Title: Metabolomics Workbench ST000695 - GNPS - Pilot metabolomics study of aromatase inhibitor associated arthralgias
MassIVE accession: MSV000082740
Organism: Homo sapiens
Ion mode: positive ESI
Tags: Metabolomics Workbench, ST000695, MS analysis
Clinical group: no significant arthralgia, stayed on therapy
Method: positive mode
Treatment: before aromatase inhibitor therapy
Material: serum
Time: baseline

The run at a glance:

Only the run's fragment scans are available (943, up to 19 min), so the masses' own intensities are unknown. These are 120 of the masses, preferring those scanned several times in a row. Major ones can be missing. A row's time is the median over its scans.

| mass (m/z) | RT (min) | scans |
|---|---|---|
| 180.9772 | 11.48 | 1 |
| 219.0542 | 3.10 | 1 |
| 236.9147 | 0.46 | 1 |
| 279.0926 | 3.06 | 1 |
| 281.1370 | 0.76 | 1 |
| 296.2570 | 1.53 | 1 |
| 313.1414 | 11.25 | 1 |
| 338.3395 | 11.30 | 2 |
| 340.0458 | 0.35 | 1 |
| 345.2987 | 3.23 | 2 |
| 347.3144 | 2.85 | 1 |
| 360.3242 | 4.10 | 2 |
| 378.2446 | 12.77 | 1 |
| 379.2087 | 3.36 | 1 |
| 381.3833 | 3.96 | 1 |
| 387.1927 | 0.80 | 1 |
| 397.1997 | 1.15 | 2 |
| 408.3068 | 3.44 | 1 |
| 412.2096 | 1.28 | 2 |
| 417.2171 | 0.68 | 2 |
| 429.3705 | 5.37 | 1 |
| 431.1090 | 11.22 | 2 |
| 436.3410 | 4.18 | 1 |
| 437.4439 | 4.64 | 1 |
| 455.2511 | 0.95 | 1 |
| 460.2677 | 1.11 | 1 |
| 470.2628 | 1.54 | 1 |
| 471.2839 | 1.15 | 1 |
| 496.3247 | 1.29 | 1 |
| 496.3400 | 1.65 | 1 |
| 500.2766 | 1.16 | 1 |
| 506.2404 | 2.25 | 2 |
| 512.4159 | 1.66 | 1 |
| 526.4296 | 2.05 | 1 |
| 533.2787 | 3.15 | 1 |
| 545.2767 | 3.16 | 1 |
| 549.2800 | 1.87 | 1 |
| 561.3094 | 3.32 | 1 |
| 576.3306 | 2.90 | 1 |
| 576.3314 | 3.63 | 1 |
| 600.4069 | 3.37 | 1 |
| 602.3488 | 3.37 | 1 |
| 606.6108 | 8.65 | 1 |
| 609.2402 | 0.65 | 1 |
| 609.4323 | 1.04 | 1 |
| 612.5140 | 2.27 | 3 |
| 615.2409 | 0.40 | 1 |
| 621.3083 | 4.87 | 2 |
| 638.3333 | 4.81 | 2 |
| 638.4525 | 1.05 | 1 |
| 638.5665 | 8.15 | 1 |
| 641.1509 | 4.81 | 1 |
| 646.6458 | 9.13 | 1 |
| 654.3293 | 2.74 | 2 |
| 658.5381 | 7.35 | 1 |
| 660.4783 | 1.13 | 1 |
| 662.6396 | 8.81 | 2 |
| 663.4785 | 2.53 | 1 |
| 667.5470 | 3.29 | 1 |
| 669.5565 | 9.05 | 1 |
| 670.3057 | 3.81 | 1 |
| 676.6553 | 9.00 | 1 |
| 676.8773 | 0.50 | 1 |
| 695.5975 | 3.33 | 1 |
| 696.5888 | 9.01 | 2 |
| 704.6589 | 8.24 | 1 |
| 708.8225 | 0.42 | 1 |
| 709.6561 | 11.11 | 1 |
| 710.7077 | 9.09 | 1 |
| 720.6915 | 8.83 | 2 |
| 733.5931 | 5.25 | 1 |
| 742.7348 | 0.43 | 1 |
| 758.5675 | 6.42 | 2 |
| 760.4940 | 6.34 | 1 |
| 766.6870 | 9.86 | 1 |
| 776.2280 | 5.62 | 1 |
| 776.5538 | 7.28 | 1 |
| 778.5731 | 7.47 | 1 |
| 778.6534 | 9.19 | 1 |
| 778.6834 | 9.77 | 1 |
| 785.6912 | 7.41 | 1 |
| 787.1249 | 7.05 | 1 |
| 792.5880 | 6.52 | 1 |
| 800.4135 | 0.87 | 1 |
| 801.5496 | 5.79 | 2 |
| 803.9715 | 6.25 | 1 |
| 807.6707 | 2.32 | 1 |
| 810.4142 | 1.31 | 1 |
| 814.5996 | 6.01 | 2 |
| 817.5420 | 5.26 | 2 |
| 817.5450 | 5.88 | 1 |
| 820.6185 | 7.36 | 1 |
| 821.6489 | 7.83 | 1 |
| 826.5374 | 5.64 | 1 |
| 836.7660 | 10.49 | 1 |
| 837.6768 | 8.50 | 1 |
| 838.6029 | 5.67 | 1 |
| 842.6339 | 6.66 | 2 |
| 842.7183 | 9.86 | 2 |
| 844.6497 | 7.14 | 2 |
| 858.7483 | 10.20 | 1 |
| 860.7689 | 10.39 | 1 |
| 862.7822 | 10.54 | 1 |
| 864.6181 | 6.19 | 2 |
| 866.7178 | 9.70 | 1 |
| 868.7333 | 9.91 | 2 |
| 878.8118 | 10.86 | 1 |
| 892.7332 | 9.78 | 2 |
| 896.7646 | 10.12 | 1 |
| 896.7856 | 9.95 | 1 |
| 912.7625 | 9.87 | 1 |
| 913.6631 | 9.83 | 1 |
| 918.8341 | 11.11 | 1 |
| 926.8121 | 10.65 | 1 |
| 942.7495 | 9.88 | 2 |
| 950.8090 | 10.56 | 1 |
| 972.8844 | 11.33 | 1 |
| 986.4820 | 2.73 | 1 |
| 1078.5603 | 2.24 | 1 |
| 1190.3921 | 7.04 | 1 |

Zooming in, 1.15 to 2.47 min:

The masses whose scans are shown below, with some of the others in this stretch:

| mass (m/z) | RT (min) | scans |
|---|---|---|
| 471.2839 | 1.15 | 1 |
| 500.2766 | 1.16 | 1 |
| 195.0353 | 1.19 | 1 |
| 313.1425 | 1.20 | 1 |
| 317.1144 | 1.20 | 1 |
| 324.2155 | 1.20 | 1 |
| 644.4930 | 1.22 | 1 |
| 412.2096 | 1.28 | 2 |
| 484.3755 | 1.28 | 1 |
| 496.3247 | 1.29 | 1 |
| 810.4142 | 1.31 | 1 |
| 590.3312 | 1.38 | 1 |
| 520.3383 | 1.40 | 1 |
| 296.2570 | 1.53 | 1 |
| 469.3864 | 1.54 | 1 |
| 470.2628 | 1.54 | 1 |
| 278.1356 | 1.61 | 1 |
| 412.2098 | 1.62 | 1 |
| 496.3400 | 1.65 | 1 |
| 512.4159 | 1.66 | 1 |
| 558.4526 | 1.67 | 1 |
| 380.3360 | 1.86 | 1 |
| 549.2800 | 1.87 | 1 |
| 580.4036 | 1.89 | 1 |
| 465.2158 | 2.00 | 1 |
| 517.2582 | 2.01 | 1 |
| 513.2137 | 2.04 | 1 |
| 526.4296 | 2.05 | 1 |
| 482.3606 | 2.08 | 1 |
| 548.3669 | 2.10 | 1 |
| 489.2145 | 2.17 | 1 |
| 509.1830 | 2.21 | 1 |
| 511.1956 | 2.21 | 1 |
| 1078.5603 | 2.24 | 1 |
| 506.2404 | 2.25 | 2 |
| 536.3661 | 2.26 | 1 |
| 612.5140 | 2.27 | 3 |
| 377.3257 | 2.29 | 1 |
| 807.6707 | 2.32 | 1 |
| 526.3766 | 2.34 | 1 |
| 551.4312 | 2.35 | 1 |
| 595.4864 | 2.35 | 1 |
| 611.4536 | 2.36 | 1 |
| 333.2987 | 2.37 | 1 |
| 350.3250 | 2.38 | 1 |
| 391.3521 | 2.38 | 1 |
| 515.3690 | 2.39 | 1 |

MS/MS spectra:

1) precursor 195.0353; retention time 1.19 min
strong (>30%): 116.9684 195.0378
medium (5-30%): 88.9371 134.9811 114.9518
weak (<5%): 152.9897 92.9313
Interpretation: Reads as inorganic or metal-containing ion.

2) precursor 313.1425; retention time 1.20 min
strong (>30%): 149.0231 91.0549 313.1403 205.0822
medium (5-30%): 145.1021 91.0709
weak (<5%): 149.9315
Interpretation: [M+H]+ of C19H20O4; a weak lead is Benzyl butyl phthalate, CCCCOC(=O)c1ccccc1C(=O)OCc1ccccc1 or something close to it.
Annotated peaks: 149.0231 C8H5O3+; 145.1021 C11H13+; 91.0549 C7H7+

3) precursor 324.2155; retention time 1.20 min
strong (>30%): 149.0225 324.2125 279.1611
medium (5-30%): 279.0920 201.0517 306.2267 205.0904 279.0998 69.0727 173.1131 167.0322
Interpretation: Neutral losses: C2H7N to 279.1611. Ranked ion formulas (unconfirmed): C18H30NO4+, score 0.48. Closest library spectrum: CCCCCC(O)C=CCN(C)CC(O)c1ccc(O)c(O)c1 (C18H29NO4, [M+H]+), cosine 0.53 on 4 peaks; too weak to name it.

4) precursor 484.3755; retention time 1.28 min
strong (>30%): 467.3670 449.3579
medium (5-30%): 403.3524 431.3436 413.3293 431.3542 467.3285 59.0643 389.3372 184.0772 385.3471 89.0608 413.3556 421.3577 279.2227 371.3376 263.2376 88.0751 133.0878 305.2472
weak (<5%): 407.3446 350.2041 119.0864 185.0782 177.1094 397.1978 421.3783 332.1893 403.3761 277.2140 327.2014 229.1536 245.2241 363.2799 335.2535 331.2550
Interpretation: Small ions: 89.0608 C4H9O2+, 88.0751 C4H10NO+.

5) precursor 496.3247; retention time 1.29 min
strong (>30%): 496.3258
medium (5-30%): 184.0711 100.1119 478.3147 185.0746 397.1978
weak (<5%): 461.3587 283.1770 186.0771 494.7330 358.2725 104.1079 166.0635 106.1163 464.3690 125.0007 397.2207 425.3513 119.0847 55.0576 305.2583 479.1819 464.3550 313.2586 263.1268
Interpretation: Small ions: 104.1079 C5H14NO+, 100.1119 C6H14N+.

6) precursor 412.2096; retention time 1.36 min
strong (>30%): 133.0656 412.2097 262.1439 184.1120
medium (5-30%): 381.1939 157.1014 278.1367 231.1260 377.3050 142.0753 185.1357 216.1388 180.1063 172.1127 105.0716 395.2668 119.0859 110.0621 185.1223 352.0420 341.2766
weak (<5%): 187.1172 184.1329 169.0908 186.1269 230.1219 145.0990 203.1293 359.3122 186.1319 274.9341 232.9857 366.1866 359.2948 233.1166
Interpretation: Ion formula probably C24H30NO5+.
Annotated peaks: 412.2097 precursor; 381.1939 C23H27NO4+•; 262.1439 C15H20NO3+; 231.1260 C14H17NO2+•; 216.1388 C14H18NO+; 203.1293 C10H19O4+; 186.1269 C13H16N+; 184.1329 C10H18NO2+; 184.1120 C13H14N+; 172.1127 C12H14N+; 157.1014 C12H13+; 133.0656 C9H9O+; 119.0859 C9H11+

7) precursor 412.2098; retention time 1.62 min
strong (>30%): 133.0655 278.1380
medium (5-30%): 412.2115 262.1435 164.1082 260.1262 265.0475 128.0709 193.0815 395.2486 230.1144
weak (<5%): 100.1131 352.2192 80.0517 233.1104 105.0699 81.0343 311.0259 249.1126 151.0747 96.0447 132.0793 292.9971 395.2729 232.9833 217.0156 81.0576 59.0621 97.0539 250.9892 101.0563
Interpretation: Ion formula probably C24H30NO5+.
Annotated peaks: 412.2115 precursor; 278.1380 C15H20NO4+; 262.1435 C15H20NO3+; 164.1082 C10H14NO+; 133.0655 C9H9O+; 128.0709 C6H10NO2+; 105.0699 C8H9+; 100.1131 C6H14N+; 81.0343 C5H5O+

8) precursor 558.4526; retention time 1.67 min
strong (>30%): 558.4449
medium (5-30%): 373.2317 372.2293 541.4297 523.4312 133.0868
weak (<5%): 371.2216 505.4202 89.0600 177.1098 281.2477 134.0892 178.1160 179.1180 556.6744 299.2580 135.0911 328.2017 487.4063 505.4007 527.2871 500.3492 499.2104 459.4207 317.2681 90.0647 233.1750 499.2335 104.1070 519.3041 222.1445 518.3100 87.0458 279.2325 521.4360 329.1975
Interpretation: Neutral losses: NH3 to 541.4297. Small ions: 133.0868 C6H13O3+, 89.0600 C4H9O2+.

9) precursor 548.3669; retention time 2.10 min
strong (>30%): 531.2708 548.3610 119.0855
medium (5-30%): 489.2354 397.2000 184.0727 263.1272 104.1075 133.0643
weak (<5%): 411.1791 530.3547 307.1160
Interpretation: Small ions: 119.0855 C9H11+, 104.1075 C5H14NO+.

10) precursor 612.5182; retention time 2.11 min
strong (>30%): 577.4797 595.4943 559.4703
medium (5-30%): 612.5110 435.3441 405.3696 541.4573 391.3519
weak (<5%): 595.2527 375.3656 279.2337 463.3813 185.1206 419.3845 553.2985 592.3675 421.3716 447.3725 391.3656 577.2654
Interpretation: Likely formula C36H66O6 ([M+NH4]+, ion C36H70NO6+).
Annotated peaks: 595.4943 C36H67O6+ (loss of NH3); 577.4797 C36H65O5+ (loss of H2O + NH3); 559.4703 C36H63O4+ (loss of 2 H2O + NH3)

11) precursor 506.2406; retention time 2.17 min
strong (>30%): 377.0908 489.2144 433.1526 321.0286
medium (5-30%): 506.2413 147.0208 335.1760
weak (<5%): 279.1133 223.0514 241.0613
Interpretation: Likely formula C23H38O7P2 ([M+NH4]+, ion C23H42NO7P2+).
Possible structures for C23H38O7P2 [M+NH4]+ (probability): CC(C)(C)c1cc(C(C)(C)C)c(OP2OCC3(CO2)COP(=O)(O)OC3)c(C(C)(C)C)c1 (in silico) 0.18; none of these 0.82
Annotated peaks: 506.2413 precursor; 489.2144 C23H39O7P2+ (loss of NH3); 433.1526 C19H31O7P2+ (loss of C4H11N); 377.0908 C15H23O7P2+; 321.0286 C11H15O7P2+; 147.0208 C5H8O3P+

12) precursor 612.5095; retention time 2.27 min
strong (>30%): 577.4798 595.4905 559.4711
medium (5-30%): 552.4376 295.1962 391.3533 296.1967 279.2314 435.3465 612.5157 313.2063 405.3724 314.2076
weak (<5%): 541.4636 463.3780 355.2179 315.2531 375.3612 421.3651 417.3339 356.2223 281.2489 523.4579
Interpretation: Neutral losses: NH3 to 595.4905, H2O + NH3 to 577.4798.

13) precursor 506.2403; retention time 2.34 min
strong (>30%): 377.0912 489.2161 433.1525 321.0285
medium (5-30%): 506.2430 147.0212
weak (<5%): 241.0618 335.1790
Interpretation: Likely formula C23H38O7P2 ([M+NH4]+, ion C23H42NO7P2+).
Possible structures for C23H38O7P2 [M+NH4]+ (probability): CC(C)(C)c1cc(C(C)(C)C)c(OP2OCC3(CO2)COP(=O)(O)OC3)c(C(C)(C)C)c1 (in silico) 0.18; none of these 0.82
Annotated peaks: 506.2430 precursor; 489.2161 C23H39O7P2+ (loss of NH3); 433.1525 C19H31O7P2+ (loss of C4H11N); 377.0912 C15H23O7P2+; 321.0285 C11H15O7P2+; 147.0212 C5H8O3P+

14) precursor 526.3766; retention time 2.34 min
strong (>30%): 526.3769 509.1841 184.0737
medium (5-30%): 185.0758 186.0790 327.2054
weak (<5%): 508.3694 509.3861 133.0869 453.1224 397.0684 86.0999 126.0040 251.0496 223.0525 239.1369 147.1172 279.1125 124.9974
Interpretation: Ion formula probably C26H55NO7P+. The selected precursor is its M+2 isotope peak.

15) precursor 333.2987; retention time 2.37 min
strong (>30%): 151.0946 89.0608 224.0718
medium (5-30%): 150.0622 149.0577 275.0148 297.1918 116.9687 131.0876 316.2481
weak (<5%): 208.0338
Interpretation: The ion is C19H41O4+. This scan alone may not settle the call.

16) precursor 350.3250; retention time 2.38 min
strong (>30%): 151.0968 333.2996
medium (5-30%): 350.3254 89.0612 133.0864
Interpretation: [M+NH4]+ of C19H40O4; a weak lead is 2-[2-(2-tridecoxyethoxy)ethoxy]ethanol, CCCCCCCCCCCCCOCCOCCOCCO or something close to it.
Annotated peaks: 350.3254 precursor; 333.2996 C19H41O4+ (loss of NH3); 151.0968 C6H15O4+

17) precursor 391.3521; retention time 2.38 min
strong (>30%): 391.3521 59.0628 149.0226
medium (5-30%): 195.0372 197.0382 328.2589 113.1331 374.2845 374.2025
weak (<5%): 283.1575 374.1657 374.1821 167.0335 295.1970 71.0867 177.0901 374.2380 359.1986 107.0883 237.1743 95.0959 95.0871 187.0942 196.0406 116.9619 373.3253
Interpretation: The ion is C21H47N2O4+. Another ion of the same compound would help confirm this.

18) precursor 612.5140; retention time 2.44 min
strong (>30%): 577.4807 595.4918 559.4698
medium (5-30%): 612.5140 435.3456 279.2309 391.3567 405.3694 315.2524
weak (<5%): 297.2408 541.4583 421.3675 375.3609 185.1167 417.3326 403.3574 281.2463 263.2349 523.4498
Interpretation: Likely formula C36H66O6 ([M+NH4]+, ion C36H70NO6+).
Annotated peaks: 612.5140 precursor; 595.4918 C36H67O6+ (loss of NH3); 577.4807 C36H65O5+ (loss of H2O + NH3); 559.4698 C36H63O4+ (loss of 2 H2O + NH3); 391.3567 C26H47O2+; 315.2524 C18H35O4+; 297.2408 C18H33O3+; 279.2309 C18H31O2+

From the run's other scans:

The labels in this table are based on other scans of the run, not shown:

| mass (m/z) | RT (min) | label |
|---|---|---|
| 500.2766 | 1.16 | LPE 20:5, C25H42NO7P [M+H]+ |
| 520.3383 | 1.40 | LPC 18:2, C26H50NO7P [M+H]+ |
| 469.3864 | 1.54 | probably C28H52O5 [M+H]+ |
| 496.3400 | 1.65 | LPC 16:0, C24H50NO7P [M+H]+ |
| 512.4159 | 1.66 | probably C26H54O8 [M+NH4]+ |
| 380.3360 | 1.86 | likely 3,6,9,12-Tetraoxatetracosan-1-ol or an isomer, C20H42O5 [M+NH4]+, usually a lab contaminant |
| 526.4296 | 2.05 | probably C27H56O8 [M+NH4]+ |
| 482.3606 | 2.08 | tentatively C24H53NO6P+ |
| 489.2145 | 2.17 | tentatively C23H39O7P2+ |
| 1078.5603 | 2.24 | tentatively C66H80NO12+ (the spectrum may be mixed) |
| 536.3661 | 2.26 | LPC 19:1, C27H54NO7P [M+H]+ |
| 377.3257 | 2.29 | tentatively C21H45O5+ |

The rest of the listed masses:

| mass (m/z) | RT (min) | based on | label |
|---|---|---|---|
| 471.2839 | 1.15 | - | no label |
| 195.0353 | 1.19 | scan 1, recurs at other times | probably an inorganic or metal-containing ion (perhaps background, or a peak's tail) |
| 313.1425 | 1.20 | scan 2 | tentatively Benzyl butyl phthalate or an isomer, C19H20O4 [M+H]+, usually a lab contaminant |
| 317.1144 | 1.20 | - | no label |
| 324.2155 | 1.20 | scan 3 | no label |
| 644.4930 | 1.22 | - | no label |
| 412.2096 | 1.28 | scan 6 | tentatively C24H30NO5+ |
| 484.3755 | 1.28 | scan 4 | no label |
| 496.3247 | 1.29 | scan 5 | no label |
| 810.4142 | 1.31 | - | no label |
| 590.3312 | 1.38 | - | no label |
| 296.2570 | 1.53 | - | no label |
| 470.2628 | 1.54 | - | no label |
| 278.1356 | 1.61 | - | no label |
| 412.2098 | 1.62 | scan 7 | tentatively C24H30NO5+ |
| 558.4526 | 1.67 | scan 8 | no label |
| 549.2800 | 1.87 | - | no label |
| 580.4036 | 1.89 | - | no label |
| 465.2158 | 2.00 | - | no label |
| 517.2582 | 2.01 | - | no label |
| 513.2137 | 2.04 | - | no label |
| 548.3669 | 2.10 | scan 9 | no label |
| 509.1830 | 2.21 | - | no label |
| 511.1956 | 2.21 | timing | probably [M+Na]+ of the molecule that gives 506.2404 (C23H38O7P2) |
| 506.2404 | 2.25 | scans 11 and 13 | probably C23H38O7P2 [M+NH4]+ |
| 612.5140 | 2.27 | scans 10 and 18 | probably C36H66O6 [M+NH4]+ |
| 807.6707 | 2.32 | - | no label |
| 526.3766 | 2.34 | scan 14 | perhaps an isotope peak of C26H55NO7P+ |
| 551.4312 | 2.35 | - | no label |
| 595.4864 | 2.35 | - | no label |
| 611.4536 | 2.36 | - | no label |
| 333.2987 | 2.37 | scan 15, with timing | probably [M+H]+ of the molecule that gives 350.3250 (tentatively 2-[2-(2-tridecoxyethoxy)ethoxy]ethanol or an isomer), usually a lab contaminant |
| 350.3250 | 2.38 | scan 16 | tentatively 2-[2-(2-tridecoxyethoxy)ethoxy]ethanol or an isomer, C19H40O4 [M+NH4]+, usually a lab contaminant |
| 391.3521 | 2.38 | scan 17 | probably C21H47N2O4+ |
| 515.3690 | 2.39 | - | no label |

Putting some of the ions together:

- At 2.25 min, 2 masses probably come from one molecule, C23H38O7P2: 506.2404 [M+NH4]+ and 511.1956 [M+Na]+.
- At 2.38 min, 2 masses probably come from one molecule, tentatively 2-[2-(2-tridecoxyethoxy)ethoxy]ethanol or an isomer (C19H40O4), usually a lab contaminant: 350.3250 [M+NH4]+ and 333.2987 [M+H]+.